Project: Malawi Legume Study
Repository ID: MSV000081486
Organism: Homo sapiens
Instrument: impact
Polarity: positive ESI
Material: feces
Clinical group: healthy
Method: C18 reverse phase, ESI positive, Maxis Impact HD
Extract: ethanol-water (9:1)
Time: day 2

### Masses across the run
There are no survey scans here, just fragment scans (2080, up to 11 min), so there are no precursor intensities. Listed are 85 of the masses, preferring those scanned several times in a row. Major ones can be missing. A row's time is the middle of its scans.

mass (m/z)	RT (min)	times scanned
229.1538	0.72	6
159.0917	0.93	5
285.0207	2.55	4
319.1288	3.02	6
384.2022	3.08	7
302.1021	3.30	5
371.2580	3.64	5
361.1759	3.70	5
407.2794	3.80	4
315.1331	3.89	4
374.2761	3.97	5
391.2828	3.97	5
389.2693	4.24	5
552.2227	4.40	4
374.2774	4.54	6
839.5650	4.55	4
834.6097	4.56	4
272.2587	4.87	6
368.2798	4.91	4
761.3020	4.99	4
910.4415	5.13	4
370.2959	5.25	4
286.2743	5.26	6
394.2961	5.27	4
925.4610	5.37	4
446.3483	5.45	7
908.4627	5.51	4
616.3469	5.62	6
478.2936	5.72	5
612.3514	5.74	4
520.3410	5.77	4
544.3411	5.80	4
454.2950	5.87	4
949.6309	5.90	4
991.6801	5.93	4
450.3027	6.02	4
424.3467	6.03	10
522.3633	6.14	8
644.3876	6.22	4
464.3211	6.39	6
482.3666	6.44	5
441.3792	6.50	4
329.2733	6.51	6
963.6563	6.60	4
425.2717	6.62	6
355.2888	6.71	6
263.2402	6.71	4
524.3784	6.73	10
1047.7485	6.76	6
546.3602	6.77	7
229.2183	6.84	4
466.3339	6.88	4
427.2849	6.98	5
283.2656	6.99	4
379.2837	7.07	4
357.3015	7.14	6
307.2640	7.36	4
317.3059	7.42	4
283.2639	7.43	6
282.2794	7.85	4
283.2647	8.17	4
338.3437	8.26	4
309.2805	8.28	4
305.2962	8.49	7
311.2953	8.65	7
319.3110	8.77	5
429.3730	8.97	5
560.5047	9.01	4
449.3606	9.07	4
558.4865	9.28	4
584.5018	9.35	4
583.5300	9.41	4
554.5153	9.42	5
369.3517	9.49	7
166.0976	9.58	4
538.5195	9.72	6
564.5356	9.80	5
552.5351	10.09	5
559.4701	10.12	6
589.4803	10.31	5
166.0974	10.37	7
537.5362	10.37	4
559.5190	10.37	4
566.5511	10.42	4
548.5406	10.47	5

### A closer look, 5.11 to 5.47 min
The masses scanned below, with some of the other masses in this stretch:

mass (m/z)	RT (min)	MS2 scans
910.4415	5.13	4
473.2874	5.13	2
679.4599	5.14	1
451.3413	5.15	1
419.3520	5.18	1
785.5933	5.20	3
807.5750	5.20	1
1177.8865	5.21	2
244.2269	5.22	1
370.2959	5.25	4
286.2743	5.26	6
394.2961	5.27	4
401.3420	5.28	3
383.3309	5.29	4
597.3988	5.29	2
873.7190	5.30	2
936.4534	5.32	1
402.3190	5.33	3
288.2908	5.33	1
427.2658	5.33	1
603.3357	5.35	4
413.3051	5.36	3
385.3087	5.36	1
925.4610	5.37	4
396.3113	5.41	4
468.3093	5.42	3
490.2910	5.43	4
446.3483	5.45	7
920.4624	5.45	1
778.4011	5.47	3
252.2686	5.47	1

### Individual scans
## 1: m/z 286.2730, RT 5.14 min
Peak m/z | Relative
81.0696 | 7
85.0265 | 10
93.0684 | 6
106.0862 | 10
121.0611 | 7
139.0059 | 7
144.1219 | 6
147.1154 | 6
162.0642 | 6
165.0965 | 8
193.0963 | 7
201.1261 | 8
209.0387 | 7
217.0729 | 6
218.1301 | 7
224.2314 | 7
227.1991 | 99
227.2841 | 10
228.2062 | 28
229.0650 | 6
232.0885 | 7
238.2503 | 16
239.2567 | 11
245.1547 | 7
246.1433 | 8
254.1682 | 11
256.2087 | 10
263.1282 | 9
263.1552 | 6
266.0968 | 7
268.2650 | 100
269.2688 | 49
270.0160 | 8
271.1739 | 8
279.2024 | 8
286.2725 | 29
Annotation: Tentative composition C17H36NO2+. Estimated probability 0.80.
Fragment ions:
81.0696: C6H9+
93.0684: C7H9+
106.0862: C4H12NO2+ loss of C13H24
147.1154: C11H15+
227.1991: C14H27O2+ loss of C3H9N
268.2650: C17H34NO+ loss of H2O
286.2725: C17H36NO2+ precursor

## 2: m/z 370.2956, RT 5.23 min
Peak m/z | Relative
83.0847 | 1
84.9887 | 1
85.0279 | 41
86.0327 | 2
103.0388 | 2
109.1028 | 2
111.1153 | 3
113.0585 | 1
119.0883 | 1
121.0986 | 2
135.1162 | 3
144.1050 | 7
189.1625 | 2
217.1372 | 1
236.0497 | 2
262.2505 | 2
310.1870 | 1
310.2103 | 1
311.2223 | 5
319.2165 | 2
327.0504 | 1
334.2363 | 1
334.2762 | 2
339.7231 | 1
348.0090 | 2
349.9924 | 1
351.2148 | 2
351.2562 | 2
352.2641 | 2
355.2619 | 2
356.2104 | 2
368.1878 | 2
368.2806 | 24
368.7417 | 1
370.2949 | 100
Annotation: Composition C21H40NO4+; not identified further. Estimated probability 0.97.
Fragment ions:
85.0279: C4H5O2+
103.0388: C4H7O3+
109.1028: C8H13+
111.1153: C8H15+
135.1162: C10H15+
189.1625: C14H21+
262.2505: C18H32N+ loss of C3H8O4
311.2223: C18H31O4+ loss of C3H9N
334.2762: C21H36NO2+ loss of 2 H2O
370.2949: C21H40NO4+ precursor

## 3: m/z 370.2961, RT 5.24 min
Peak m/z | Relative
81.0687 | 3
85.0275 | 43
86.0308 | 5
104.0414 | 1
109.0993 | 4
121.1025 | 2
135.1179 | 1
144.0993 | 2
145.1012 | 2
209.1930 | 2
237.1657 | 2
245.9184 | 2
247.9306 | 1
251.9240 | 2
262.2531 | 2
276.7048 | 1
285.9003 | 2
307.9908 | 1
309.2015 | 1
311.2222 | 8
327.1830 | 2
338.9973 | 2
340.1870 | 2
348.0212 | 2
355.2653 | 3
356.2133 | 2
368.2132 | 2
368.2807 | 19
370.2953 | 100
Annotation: Composition C21H40NO4+; not identified further. Estimated probability 0.98.
Fragment ions:
81.0687: C6H9+
85.0275: C4H5O2+
121.1025: C9H13+
145.1012: C11H13+
311.2222: C18H31O4+ loss of C3H9N
370.2953: C21H40NO4+ precursor

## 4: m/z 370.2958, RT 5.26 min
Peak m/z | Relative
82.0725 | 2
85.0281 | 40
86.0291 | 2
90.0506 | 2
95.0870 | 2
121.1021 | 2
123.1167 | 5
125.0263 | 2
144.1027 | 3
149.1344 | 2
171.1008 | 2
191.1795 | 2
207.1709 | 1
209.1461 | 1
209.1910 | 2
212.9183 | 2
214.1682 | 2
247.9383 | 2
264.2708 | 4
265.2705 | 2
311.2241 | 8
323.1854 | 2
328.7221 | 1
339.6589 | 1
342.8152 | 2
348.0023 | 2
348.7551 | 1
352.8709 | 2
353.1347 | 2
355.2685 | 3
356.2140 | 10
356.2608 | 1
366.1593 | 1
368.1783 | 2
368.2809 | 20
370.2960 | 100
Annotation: CAR 14:1, C21H39NO4, [M+H]+; acylcarnitine by its class-specific fragments.
Fragment ions:
85.0281: C4H5O2+
95.0870: C7H11+
121.1021: C9H13+
123.1167: C9H15+
144.1027: C7H14NO2+
191.1795: C14H23+ loss of C7H17NO4
209.1910: C14H25O+ loss of C7H15NO3
264.2708: C18H34N+ loss of C3H6O4
311.2241: C18H31O4+ loss of C3H9N
370.2960: C21H40NO4+ precursor

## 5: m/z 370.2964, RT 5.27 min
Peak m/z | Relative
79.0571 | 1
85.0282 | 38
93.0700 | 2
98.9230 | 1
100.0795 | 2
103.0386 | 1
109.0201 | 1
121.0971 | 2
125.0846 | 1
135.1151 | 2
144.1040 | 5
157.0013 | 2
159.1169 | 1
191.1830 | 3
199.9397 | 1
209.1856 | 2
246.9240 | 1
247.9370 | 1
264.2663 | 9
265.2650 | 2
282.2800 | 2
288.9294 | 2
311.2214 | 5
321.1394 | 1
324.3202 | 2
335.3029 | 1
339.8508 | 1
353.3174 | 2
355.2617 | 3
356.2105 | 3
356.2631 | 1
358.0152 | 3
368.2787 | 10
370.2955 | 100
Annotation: Composition C21H40NO4+; not identified further. Estimated probability 0.98.
Fragment ions:
85.0282: C4H5O2+
93.0700: C7H9+
264.2663: C18H34N+ loss of C3H6O4
311.2214: C18H31O4+ loss of C3H9N
370.2955: C21H40NO4+ precursor

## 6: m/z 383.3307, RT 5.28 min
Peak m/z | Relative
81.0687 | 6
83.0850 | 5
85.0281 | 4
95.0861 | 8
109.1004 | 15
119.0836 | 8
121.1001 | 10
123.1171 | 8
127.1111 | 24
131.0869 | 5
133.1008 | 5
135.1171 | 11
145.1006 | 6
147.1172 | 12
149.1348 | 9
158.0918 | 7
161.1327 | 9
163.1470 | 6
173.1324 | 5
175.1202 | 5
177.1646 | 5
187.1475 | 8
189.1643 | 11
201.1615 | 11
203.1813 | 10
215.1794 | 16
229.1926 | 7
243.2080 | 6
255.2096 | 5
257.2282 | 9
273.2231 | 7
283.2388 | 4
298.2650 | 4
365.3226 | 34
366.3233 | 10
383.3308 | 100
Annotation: Composition C27H43O+; not identified further. Estimated probability 1.00. Class: Steroids and steroid derivatives.
Fragment ions:
81.0687: C6H9+
83.0850: C6H11+
95.0861: C7H11+
109.1004: C8H13+
121.1001: C9H13+
123.1171: C9H15+
127.1111: C8H15O+
131.0869: C10H11+
133.1008: C10H13+
135.1171: C10H15+
145.1006: C11H13+
147.1172: C11H15+
161.1327: C12H17+
163.1470: C12H19+
173.1324: C13H17+
177.1646: C13H21+
187.1475: C14H19+ loss of C13H24O
189.1643: C14H21+ loss of C13H22O
203.1813: C15H23+ loss of C12H20O
215.1794: C16H23+ loss of C11H20O
255.2096: C19H27+ loss of C8H16O
257.2282: C19H29+ loss of C8H14O
273.2231: C19H29O+ loss of C8H14
365.3226: C27H41+ loss of H2O

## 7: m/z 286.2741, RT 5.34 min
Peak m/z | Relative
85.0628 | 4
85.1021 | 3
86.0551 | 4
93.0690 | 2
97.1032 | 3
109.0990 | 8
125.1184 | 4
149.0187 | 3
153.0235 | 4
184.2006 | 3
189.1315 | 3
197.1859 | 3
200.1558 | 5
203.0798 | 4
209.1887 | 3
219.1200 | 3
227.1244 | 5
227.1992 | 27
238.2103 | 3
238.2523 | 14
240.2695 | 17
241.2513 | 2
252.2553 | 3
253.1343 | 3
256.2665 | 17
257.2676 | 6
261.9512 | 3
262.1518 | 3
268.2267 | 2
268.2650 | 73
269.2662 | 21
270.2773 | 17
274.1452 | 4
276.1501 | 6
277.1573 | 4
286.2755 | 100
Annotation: Composition C17H36NO2+; not identified further. Estimated probability 0.98.
Fragment ions:
227.1992: C14H27O2+ loss of C3H9N
238.2523: C16H32N+ loss of CH4O2
240.2695: C16H34N+ loss of CH2O2
268.2650: C17H34NO+ loss of H2O
286.2755: C17H36NO2+ precursor

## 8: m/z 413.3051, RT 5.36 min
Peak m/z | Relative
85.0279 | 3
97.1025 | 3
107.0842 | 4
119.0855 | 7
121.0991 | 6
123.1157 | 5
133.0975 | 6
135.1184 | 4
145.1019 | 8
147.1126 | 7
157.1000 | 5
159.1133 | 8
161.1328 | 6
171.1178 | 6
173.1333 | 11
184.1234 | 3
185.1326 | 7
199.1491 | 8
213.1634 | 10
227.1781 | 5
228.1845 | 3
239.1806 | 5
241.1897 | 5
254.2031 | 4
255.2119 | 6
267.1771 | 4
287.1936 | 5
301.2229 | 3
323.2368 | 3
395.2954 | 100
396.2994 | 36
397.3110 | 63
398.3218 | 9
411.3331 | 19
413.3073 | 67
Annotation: Ion C27H41O3+, likely [M+H-2H2O]+ of C27H44O5; structure open. Estimated probability 0.82. Class: Steroids and steroid derivatives.
Fragment ions:
119.0855: C9H11+
123.1157: C9H15+
145.1019: C11H13+
157.1000: C12H13+
161.1328: C12H17+
171.1178: C13H15+
173.1333: C13H17+
185.1326: C14H17+
199.1491: C15H19+
213.1634: C16H21+
227.1781: C17H23+ loss of C10H18O3
239.1806: C18H23+ loss of C9H18O3
255.2119: C19H27+ loss of C8H14O3
395.2954: C27H39O2+ loss of H2O
413.3073: C27H41O3+ precursor

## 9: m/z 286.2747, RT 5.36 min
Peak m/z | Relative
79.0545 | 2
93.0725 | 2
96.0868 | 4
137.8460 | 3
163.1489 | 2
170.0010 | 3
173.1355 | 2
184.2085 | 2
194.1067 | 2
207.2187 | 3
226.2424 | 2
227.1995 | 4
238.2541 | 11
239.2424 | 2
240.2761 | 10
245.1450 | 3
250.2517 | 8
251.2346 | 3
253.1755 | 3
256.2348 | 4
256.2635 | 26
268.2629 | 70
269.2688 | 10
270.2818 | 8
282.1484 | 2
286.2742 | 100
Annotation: Tentative composition C17H36NO2+. This scan alone may not settle the call. Estimated probability 0.89.
Fragment ions:
227.1995: C14H27O2+ loss of C3H9N
238.2541: C16H32N+ loss of CH4O2
250.2517: C17H32N+ loss of 2 H2O
256.2635: C16H34NO+ loss of CH2O
268.2629: C17H34NO+ loss of H2O
286.2742: C17H36NO2+ precursor

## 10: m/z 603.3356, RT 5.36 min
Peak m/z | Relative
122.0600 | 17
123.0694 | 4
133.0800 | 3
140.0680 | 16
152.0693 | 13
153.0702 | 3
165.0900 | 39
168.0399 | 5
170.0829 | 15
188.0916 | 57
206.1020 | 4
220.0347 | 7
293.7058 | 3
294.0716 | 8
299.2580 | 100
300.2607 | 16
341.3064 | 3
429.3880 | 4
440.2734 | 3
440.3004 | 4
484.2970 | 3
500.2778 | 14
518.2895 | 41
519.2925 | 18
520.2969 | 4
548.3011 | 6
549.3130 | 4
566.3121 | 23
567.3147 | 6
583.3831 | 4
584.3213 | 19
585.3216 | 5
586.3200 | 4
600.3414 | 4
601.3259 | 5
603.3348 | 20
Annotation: No confident match or formula.

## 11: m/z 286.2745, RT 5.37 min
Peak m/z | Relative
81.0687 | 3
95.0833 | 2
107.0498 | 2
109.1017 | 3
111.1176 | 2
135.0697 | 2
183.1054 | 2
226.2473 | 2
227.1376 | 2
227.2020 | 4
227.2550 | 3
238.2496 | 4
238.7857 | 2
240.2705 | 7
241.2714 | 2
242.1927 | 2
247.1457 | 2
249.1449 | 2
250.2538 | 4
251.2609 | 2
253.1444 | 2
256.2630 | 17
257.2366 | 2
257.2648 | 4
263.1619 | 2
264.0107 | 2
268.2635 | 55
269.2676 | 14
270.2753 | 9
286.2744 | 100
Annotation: Ion C17H36NO2+, likely [M+H]+ of C17H35NO2; structure open. Estimated probability 0.91.
Ranked candidates for C17H35NO2 [M+H]+:
3-dehydro-15-methylhexadecasphinganine, CC(C)CCCCCCCCCCCC(=O)C(N)CO, p=15%
other, p=85%
Fragment ions:
81.0687: C6H9+
109.1017: C8H13+
111.1176: C8H15+ loss of C9H21NO2
227.2020: C14H27O2+ loss of C3H9N
240.2705: C16H34N+ loss of CH2O2
250.2538: C17H32N+ loss of 2 H2O
256.2630: C16H34NO+ loss of CH2O
268.2635: C17H34NO+ loss of H2O
286.2744: C17H36NO2+ precursor

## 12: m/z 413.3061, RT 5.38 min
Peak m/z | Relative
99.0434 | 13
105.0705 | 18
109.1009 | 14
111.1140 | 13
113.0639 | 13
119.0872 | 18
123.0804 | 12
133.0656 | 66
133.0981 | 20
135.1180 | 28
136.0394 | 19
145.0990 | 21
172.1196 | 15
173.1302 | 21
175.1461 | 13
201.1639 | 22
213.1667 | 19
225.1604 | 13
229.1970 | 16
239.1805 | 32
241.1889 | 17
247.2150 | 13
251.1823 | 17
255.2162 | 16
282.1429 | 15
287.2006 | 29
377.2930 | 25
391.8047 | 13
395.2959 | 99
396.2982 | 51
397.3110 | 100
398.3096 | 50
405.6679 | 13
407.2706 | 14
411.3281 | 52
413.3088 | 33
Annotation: Tentative composition C27H41O3+.

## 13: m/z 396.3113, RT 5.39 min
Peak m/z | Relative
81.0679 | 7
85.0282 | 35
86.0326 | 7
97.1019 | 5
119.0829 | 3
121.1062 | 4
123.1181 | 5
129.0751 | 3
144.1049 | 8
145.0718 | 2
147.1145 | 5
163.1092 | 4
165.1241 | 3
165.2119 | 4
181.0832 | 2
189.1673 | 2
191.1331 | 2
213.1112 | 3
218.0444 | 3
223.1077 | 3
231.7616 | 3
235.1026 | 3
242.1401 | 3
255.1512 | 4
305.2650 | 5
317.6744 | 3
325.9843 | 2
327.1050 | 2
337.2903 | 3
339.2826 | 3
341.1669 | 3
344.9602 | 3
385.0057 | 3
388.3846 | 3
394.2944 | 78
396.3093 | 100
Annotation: Tentative composition C23H42NO4+.

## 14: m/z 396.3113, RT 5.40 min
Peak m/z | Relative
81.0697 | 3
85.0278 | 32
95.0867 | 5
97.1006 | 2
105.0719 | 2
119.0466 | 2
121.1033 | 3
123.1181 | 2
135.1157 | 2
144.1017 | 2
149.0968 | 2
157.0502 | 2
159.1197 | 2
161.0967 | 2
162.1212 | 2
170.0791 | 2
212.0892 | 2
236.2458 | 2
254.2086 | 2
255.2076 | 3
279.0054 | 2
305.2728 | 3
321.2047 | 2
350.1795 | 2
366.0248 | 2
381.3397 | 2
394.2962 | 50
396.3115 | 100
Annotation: Tentative composition C23H42NO4+.

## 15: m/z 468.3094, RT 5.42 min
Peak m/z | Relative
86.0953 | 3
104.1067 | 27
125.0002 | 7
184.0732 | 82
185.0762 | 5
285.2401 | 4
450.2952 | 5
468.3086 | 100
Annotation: Lipid: LPC 14:0 (C22H46NO7P, [M+H]+). Branching and the place of the chain on the backbone are not determined.
Fragment ions:
104.1067: C5H14NO+
125.0002: C2H6O4P+
184.0732: C5H15NO4P+
285.2401: C17H33O3+ loss of C5H14NO4P
450.2952: C22H45NO6P+ loss of H2O
468.3086: C22H47NO7P+ precursor

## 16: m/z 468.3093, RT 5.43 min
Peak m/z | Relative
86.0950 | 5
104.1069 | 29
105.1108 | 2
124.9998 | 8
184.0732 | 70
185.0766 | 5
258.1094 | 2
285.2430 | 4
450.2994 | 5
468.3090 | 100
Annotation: lysophosphatidylcholine; LPC 14:0; C22H46NO7P; [M+H]+. Branching and the place of the chain on the backbone are not determined.
Fragment ions:
86.0950: C5H12N+
104.1069: C5H14NO+
124.9998: C2H6O4P+
184.0732: C5H15NO4P+
285.2430: C17H33O3+ loss of C5H14NO4P
450.2994: C22H45NO6P+ loss of H2O
468.3090: C22H47NO7P+ precursor

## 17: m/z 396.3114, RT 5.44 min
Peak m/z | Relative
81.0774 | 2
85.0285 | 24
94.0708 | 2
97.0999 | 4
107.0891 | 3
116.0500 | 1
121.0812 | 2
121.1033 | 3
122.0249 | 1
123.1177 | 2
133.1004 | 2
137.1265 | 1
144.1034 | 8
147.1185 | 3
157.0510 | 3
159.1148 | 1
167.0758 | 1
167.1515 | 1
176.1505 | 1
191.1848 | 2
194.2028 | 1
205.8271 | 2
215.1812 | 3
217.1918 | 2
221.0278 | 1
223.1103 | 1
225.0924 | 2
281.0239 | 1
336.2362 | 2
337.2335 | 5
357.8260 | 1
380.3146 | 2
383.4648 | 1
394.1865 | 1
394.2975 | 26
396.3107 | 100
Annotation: Lipid: CAR 16:2 (C23H41NO4, [M+H]+).
Fragment ions:
85.0285: C4H5O2+
97.0999: C7H13+
116.0500: C8H6N+
122.0249: C6H4NO2+
123.1177: C9H15+
133.1004: C10H13+
144.1034: C7H14NO2+
147.1185: C11H15+
157.0510: C7H9O4+
215.1812: C16H23+
396.3107: C23H42NO4+ precursor

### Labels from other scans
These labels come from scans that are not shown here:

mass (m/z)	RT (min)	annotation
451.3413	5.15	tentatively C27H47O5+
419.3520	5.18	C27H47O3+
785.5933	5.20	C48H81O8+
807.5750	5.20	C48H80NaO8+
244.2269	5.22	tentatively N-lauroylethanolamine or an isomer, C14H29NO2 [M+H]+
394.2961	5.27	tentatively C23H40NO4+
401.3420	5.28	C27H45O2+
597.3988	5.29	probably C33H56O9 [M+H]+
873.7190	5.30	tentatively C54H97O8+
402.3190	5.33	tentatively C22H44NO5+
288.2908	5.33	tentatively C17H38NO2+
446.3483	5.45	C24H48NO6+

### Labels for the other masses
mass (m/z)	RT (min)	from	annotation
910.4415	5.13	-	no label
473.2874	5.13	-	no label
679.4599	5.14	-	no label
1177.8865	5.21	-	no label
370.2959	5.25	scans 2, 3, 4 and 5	CAR 14:1, C21H39NO4 [M+H]+
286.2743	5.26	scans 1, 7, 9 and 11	probably C17H35NO2 [M+H]+
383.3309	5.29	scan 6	C27H43O+
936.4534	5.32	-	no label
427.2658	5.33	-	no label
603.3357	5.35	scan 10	no label
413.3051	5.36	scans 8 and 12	probably C27H44O5 [M+H-2H2O]+
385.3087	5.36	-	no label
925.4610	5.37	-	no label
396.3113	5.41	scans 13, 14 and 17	CAR 16:2, C23H41NO4 [M+H]+
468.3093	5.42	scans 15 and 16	LPC 14:0, C22H46NO7P [M+H]+
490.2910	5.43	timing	probably [M+Na]+ of the molecule that gives 468.3093 (LPC 14:0)
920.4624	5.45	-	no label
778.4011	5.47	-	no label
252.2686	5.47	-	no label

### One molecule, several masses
- At 5.42 min, 2 masses probably come from one molecule, LPC 14:0 (C22H46NO7P): 468.3093 [M+H]+ and 490.2910 [M+Na]+.